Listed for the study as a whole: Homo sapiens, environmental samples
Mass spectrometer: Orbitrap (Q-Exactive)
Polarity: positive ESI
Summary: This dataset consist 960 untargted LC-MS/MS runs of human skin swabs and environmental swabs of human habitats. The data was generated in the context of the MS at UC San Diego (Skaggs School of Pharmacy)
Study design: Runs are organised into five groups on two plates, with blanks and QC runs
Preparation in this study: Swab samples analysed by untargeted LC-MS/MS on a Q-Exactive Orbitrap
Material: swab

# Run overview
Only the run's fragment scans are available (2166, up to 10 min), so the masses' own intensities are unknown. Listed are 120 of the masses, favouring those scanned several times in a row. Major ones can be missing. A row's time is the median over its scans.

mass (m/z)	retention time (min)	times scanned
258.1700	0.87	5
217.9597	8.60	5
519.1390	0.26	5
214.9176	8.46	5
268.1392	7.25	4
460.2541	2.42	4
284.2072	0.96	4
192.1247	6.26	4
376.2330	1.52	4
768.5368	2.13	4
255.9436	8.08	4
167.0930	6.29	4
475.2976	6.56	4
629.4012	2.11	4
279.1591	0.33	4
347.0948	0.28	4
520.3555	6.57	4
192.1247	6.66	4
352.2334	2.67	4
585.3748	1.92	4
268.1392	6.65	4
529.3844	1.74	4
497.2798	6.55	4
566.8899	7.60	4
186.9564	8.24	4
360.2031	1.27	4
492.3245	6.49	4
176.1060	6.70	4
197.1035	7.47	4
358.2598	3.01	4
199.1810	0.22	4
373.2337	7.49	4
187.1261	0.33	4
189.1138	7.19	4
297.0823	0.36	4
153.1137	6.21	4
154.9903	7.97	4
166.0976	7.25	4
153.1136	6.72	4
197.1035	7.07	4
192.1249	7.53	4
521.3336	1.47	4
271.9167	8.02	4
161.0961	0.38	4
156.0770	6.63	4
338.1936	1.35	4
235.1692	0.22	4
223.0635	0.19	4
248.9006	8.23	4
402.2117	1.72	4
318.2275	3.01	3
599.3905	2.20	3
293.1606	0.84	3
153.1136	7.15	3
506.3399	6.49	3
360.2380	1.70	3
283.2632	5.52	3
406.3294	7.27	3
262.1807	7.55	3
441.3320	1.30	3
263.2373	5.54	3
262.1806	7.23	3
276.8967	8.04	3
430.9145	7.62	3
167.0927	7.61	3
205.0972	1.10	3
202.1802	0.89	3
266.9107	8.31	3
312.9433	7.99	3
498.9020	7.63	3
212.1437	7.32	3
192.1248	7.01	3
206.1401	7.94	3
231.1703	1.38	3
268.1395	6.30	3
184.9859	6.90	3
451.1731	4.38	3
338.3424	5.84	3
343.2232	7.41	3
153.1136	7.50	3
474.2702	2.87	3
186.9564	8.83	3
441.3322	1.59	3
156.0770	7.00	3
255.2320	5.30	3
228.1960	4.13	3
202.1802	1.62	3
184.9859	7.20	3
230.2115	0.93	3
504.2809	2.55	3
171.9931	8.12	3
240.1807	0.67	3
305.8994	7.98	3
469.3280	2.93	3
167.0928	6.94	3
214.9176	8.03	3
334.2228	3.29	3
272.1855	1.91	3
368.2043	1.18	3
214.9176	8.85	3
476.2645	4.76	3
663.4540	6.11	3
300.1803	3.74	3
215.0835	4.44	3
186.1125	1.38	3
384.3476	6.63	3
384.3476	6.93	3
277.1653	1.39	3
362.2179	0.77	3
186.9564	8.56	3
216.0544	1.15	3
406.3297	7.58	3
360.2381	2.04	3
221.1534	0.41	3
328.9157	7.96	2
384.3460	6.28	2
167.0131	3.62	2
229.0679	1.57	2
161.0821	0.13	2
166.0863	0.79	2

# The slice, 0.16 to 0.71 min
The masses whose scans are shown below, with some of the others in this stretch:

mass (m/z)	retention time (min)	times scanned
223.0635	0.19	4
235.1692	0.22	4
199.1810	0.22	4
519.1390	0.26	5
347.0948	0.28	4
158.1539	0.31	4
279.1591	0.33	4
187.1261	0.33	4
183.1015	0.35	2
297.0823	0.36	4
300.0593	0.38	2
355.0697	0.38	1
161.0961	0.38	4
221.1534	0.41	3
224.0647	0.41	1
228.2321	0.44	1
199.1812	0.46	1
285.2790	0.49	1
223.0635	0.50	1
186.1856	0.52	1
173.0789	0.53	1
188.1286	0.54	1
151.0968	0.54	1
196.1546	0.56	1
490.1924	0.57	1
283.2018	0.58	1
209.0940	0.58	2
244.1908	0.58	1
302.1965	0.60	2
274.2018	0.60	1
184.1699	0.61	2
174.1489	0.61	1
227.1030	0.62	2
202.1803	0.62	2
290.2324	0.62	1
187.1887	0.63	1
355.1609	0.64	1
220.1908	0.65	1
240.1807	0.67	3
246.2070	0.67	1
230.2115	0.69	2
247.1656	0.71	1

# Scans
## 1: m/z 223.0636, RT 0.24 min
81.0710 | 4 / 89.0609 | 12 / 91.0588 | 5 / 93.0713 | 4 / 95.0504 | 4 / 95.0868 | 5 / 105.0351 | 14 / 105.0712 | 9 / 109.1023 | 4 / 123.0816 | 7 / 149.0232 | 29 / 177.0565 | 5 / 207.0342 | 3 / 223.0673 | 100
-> No confident formula. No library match.

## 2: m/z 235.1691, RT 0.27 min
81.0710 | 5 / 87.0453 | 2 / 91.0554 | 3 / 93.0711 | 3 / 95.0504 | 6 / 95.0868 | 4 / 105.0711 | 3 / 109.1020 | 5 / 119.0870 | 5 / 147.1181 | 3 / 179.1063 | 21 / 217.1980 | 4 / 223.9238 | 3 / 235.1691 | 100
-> Likely formula C15H22O2 ([M+H]+, ion C15H23O2+). (p = 0.73). Class: Prenol lipids. This scan alone may not settle the call.
Fragment ions:
235.1691 C15H23O2+ (precursor)
179.1063 C11H15O2+ (loss of C4H8)
147.1181 C11H15+ (loss of C4H8O2)
109.1020 C8H13+
105.0711 C8H9+
91.0554 C7H7+
81.0710 C6H9+
Possible structures for C15H22O2 [M+H]+ (probability):
Polygodial, CC1(C)CCCC2(C)C(C=O)C(C=O)=CCC12 0.32
Petasol, C=C(C)C1CC2(C)C(=CC1=O)CCC(O)C2C 0.19
Oxyphyllol B, C=C(C)C1CC(O)C2=CC(=O)CC(C)C2(C)C1 0.05
something else 0.44

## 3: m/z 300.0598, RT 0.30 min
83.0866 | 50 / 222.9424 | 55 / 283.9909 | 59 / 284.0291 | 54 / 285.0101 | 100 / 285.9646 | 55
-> Likely siloxane background ion. This scan alone may not settle the call. (p = 0.93)

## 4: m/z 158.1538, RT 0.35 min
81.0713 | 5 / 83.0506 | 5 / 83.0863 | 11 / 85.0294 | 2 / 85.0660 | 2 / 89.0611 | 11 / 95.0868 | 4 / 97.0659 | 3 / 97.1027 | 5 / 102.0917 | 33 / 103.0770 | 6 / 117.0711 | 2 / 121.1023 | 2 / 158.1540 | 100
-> Likely formula C9H19NO ([M+H]+, ion C9H20NO+). (p = 0.85).
Fragment ions:
158.1540 C9H20NO+ (precursor)
102.0917 C5H12NO+ (loss of C4H8)
83.0863 C6H11+ (loss of C3H9NO)

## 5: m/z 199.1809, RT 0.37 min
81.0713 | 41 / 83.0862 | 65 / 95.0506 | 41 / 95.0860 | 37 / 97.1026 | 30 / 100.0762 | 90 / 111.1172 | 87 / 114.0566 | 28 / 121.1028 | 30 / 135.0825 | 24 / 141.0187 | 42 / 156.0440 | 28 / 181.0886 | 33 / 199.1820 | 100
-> Tentative composition C11H23N2O+. Another ion of the same compound would help confirm this.

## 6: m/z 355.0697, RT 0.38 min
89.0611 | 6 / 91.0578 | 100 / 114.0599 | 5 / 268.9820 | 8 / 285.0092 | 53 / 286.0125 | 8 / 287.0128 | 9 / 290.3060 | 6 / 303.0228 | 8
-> Likely siloxane background ion. (p = 0.95)

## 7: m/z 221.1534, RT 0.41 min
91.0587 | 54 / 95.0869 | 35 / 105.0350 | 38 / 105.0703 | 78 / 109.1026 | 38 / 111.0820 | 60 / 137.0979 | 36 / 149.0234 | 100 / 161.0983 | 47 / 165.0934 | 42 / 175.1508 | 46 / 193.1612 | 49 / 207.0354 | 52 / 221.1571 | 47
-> Tentative composition C14H21O2+.

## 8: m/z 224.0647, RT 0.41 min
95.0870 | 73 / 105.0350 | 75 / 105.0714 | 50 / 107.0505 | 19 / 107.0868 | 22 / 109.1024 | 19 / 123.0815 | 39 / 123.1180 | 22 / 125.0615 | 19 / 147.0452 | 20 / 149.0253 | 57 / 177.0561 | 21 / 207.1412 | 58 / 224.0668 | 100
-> No confident formula. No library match.

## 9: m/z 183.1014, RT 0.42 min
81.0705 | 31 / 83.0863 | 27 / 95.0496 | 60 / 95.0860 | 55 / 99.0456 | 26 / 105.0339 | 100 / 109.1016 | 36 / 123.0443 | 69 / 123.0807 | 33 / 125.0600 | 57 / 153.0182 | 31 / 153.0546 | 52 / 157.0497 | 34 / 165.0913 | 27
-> Likely formula C10H14O3 ([M+H]+, ion C10H15O3+). (p = 0.83).
Fragment ions:
165.0913 C10H13O2+ (loss of H2O)
153.0546 C8H9O3+ (loss of C2H6)
125.0600 C7H9O2+ (loss of C3H6O)
123.0807 C8H11O+ (loss of C2H4O2)
123.0443 C7H7O2+ (loss of C3H8O)
109.1016 C8H13+ (loss of C2H2O3)
105.0339 C7H5O+
95.0860 C7H11+ (loss of C3H4O3)
95.0496 C6H7O+ (loss of C4H8O2)
83.0863 C6H11+
81.0705 C6H9+

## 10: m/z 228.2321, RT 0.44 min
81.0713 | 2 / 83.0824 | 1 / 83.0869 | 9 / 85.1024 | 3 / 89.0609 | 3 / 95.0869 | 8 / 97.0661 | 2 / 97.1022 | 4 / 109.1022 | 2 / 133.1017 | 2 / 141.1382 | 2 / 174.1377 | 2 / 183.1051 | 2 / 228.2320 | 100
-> Composition C14H30NO+; not identified further. This scan alone may not settle the call.

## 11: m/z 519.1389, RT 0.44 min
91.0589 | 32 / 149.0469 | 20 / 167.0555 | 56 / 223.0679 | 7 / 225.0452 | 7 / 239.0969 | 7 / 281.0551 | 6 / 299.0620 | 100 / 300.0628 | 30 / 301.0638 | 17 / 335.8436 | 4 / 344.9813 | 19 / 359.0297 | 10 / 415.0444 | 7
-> Likely siloxane background ion. (p = 0.95)

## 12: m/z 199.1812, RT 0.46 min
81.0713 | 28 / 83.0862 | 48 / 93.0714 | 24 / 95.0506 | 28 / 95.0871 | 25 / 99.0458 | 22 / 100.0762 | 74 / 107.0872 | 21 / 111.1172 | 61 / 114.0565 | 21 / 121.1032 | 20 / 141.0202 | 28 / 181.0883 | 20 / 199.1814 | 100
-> Tentative composition C11H23N2O+. Another ion of the same compound would help confirm this.

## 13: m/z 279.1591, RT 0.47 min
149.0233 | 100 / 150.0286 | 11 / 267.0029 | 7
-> [M+H]+ of C16H22O4; a weak lead is Dibutyl phthalate, CCCCOC(=O)c1ccccc1C(=O)OCCCC or something close to it. (p = 0.58). Class: Benzene and substituted derivatives. This scan alone may not settle the call.
Fragment ions:
149.0233 C8H5O3+

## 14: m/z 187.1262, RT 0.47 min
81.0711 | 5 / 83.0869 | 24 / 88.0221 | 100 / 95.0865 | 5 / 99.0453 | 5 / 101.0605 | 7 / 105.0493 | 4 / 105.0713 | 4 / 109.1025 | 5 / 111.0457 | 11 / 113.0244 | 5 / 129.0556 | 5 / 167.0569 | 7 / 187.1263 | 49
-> Likely 3-cyclohexyl-1,1-dimethylthiourea, CN(C)C(=S)NC1CCCCC1 (C9H18N2S, [M+H]+). This scan alone may not settle the call. (p = 0.71).
Fragment ions:
187.1263 C9H19N2S+ (precursor)
105.0493 C3H9N2S+ (loss of C6H10)
95.0865 C7H11+ (loss of C2H8N2S)
88.0221 C3H6NS+ (loss of C6H13N)
Possible structures for C9H18N2S [M+H]+ (probability):
3-cyclohexyl-1,1-dimethylthiourea, CN(C)C(=S)NC1CCCCC1 0.71
something else 0.29

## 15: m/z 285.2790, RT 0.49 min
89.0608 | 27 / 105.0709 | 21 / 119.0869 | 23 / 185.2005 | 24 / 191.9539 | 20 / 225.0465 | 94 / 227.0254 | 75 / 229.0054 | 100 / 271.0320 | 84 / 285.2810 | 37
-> Tentative composition C18H37O2+. Much of the strong signal is not assigned to this ion.

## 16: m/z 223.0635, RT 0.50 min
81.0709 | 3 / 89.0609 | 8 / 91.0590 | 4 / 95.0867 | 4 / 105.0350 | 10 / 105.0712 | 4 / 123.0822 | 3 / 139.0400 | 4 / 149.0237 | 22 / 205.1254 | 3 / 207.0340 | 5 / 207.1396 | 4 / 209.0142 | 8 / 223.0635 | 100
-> Likely inorganic or metal-containing ion. This scan alone may not settle the call. (p = 0.75)

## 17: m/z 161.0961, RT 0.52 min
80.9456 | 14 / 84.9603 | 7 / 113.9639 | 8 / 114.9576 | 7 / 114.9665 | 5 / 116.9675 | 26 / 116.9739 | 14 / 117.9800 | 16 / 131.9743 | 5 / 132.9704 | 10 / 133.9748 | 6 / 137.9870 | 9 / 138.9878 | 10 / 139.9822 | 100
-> Tentative composition C11H13O+. Another ion of the same compound would help confirm this. Much of the strong signal is not assigned to this ion.

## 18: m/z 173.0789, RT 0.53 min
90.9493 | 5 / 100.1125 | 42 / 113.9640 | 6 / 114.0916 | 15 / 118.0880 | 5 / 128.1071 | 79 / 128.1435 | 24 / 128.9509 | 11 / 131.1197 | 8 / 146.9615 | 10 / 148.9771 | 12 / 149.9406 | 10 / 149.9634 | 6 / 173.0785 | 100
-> Tentative composition C6H14NaO4+. Another ion of the same compound would help confirm this. Much of the strong signal is not assigned to this ion.

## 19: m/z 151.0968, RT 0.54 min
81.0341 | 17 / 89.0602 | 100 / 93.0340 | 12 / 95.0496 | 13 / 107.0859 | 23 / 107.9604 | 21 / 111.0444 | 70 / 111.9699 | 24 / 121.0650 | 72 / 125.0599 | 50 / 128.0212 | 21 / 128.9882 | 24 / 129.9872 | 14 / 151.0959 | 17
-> Likely formula C6H14O4 ([M+H]+, ion C6H15O4+). Much of the strong signal is not assigned to this ion.

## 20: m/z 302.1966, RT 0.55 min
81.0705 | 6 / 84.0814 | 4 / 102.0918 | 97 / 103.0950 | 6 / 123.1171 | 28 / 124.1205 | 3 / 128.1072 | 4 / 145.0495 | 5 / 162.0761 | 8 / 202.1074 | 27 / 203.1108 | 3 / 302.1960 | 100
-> [M+H]+ of C15H27NO5; a weak lead is CC1(C)CC(OC(=O)CCC(=O)O)CC(C)(C)N1CCO or something close to it. (p = 0.51).
Fragment ions:
302.1960 C15H28NO5+ (precursor)
202.1074 C9H16NO4+
162.0761 C6H12NO4+
145.0495 C6H9O4+
102.0918 C5H12NO+
84.0814 C5H10N+
81.0705 C6H9+

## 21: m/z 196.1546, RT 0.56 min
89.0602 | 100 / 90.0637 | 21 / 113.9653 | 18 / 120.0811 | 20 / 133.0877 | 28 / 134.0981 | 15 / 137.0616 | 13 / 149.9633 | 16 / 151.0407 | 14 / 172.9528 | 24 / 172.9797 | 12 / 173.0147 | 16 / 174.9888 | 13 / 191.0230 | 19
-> Tentative composition C8H22NO4+. The call may need more than this one scan. Much of the strong signal is not assigned to this ion.

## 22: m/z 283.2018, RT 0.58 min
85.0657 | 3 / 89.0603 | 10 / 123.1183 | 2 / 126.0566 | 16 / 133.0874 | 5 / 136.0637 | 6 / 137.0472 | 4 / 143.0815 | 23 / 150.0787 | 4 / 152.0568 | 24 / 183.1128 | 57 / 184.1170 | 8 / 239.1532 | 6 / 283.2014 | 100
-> Likely formula C15H26N2O3 ([M+H]+, ion C15H27N2O3+). (p = 0.91).
Fragment ions:
283.2014 C15H27N2O3+ (precursor)
183.1128 C9H15N2O2+
143.0815 C6H11N2O2+
136.0637 C7H8N2O+•
85.0657 C5H9O+
Possible structures for C15H26N2O3 [M+H]+ (probability):
CC1(C)CC(O)CC(C)(C)N1CCN1C(=O)CCC1=O (in silico) 0.14
something else 0.86

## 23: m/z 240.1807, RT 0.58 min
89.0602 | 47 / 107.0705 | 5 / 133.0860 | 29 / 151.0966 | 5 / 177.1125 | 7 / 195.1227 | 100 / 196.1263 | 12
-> Likely 3,6,9,12-Tetraoxatetradecan-1-ol, CCOCCOCCOCCOCCO (C10H22O5, [M+NH4]+). (p = 0.73). Class: Organooxygen compounds.
Fragment ions:
195.1227 C8H19O5+ (loss of C2H7N)
177.1125 C8H17O4+
151.0966 C6H15O4+ (*OCCOCCOCCO)
107.0705 C4H11O3+ (*OCCOCCO)
89.0602 C4H9O2+
Possible structures for C10H22O5 [M+NH4]+ (probability):
3,6,9,12-Tetraoxatetradecan-1-ol, CCOCCOCCOCCOCCO 0.73
something else 0.27

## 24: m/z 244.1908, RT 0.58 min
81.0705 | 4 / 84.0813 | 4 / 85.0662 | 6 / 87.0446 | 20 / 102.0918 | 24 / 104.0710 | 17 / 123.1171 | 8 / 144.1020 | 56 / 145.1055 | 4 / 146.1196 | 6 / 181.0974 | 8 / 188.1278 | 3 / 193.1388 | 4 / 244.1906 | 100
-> Likely formula C13H25NO3 ([M+H]+, ion C13H26NO3+). (p = 0.82).
Fragment ions:
244.1906 C13H26NO3+ (precursor)
188.1278 C9H18NO3+ (loss of C4H8)
144.1020 C7H14NO2+
104.0710 C4H10NO2+
102.0918 C5H12NO+
87.0446 C4H7O2+
84.0813 C5H10N+
81.0705 C6H9+

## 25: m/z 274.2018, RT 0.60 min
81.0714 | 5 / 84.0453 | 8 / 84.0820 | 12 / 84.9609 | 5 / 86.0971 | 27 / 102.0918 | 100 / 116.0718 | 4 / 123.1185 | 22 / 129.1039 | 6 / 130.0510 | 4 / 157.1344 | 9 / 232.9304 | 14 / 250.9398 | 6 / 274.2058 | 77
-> Fragments with one fitting formula: 102.0918 C5H12NO+, 86.0971 C5H12N+. Possible markers: 86.0971 (leucine or isoleucine immonium). Tentative formulas, best first: C14H28NO4+, score 0.13. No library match.

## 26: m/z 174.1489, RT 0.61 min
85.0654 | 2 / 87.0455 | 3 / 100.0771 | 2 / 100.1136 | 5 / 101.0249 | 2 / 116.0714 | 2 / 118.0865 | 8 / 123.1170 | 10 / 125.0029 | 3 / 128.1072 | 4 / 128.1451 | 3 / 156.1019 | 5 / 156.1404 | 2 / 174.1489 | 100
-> Composition C9H20NO2+; not identified further. This scan alone may not settle the call.

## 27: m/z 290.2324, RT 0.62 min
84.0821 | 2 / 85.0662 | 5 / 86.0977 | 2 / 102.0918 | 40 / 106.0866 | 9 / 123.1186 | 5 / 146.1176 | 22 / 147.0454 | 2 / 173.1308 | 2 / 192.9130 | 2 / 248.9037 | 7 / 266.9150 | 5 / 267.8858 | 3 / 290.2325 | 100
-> Tentative composition C15H32NO4+. (p = 0.81)

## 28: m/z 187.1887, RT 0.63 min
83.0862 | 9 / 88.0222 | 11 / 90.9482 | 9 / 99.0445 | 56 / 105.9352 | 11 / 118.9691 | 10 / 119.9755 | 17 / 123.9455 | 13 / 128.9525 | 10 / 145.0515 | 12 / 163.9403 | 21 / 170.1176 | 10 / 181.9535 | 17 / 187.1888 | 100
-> No confident formula. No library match.

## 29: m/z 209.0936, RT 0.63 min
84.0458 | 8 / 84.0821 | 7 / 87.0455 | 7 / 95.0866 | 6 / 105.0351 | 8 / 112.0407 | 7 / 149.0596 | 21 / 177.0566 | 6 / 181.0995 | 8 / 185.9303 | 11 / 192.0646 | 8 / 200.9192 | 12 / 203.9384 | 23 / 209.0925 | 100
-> Neutral losses: CO to 181.0995. No confident formula. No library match.

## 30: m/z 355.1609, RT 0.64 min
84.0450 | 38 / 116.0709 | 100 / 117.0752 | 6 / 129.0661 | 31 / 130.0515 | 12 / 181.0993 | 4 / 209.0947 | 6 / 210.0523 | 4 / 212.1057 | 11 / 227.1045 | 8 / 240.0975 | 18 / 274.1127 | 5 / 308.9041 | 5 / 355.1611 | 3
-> Likely formula C15H22N4O6 ([M+H]+, ion C15H23N4O6+). (p = 0.96).
Fragment ions:
355.1611 C15H23N4O6+ (precursor)
240.0975 C10H14N3O4+
210.0523 C8H8N3O4+
129.0661 C5H9N2O2+
116.0709 C5H10NO2+
84.0450 C4H6NO+
Possible structures for C15H22N4O6 [M+H]+ (probability):
NC(=O)CCC(NC(=O)C1CCC(=O)N1)C(=O)N1CCCC1C(=O)O (in silico) 0.21
something else 0.79

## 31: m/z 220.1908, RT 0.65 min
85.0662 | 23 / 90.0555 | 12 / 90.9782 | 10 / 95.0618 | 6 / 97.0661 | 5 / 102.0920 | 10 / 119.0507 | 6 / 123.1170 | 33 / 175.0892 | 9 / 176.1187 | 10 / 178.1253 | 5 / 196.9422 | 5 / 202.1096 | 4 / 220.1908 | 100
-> Tentative composition C11H26NO3+. This scan alone may not settle the call.

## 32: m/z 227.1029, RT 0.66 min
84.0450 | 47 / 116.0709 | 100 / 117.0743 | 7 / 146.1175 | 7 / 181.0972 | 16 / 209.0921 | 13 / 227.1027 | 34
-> C10H14N2O4, [M+H]+: PyroGlu-Pro or an isomer (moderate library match). O=C1CCC(C(=O)N2CCCC2C(=O)O)N1. Belongs to Organic acids and derivatives > Carboxylic acids and derivatives.
Fragment ions:
227.1027 C10H15N2O4+ (precursor)
209.0921 C10H13N2O3+ (loss of H2O)
181.0972 C9H13N2O2+ (loss of CH2O2)
116.0709 C5H10NO2+
84.0450 C4H6NO+

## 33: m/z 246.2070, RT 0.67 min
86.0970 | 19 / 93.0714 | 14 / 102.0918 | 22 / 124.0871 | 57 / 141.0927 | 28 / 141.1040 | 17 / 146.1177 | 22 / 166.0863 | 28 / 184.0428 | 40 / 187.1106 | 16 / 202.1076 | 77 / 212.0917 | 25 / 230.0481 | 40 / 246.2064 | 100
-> Fragments with one fitting formula: 146.1177 C7H16NO2+, 102.0918 C5H12NO+, 86.0970 C5H12N+. Possible markers: 86.0970 (leucine or isoleucine immonium). No confident formula. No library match.

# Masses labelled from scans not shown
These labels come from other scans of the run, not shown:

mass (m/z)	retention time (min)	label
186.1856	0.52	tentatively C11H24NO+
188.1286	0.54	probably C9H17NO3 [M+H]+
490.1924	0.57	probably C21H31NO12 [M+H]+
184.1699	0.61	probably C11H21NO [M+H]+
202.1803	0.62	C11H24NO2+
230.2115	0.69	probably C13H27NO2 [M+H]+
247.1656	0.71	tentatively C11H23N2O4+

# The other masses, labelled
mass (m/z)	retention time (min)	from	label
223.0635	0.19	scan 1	unknown
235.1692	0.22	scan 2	probably C15H22O2 [M+H]+
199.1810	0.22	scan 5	tentatively C11H23N2O+
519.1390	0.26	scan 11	probably a siloxane background ion
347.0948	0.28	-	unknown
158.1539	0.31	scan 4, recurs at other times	probably C9H19NO [M+H]+ (perhaps background, or a peak's tail)
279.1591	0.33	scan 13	tentatively Dibutyl phthalate or an isomer, C16H22O4 [M+H]+, usually a lab contaminant
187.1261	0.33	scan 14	likely 3-cyclohexyl-1,1-dimethylthiourea, C9H18N2S [M+H]+
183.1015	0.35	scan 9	probably C10H14O3 [M+H]+
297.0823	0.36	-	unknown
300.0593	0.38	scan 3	probably a siloxane background ion
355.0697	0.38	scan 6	probably a siloxane background ion
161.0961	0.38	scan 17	tentatively C11H13O+ (the spectrum may be mixed)
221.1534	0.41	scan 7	tentatively C14H21O2+
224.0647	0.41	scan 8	unknown
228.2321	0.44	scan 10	probably C14H30NO+
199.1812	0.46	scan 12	tentatively C11H23N2O+
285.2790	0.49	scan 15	tentatively C18H37O2+ (the spectrum may be mixed)
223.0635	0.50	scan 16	probably an inorganic or metal-containing ion
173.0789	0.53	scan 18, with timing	probably [M+Na]+ of the molecule that gives 151.0968 (C6H14O4)
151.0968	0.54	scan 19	probably C6H14O4 [M+H]+ (the spectrum may be mixed)
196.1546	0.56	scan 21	tentatively C8H22NO4+ (the spectrum may be mixed)
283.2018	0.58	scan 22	probably C15H26N2O3 [M+H]+
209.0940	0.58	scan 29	unknown
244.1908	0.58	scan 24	probably C13H25NO3 [M+H]+
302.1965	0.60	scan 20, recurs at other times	tentatively CC1(C)CC(OC(=O)CCC(=O)O)CC(C)(C)N1CCO or an isomer, C15H27NO5 [M+H]+, usually a lab contaminant (perhaps background, or a peak's tail)
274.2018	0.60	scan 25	unknown
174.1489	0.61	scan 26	probably C9H20NO2+
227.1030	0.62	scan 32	tentatively PyroGlu-Pro or an isomer, C10H14N2O4 [M+H]+
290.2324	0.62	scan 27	tentatively C15H32NO4+
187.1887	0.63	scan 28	unknown
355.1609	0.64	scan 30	probably C15H22N4O6 [M+H]+
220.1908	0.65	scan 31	tentatively C11H26NO3+
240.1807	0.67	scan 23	likely 3,6,9,12-Tetraoxatetradecan-1-ol, C10H22O5 [M+NH4]+, usually a lab contaminant
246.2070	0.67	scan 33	unknown

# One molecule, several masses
- At 0.54 min, 2 masses probably come from one molecule, C6H14O4: 151.0968 [M+H]+ and 173.0789 [M+Na]+.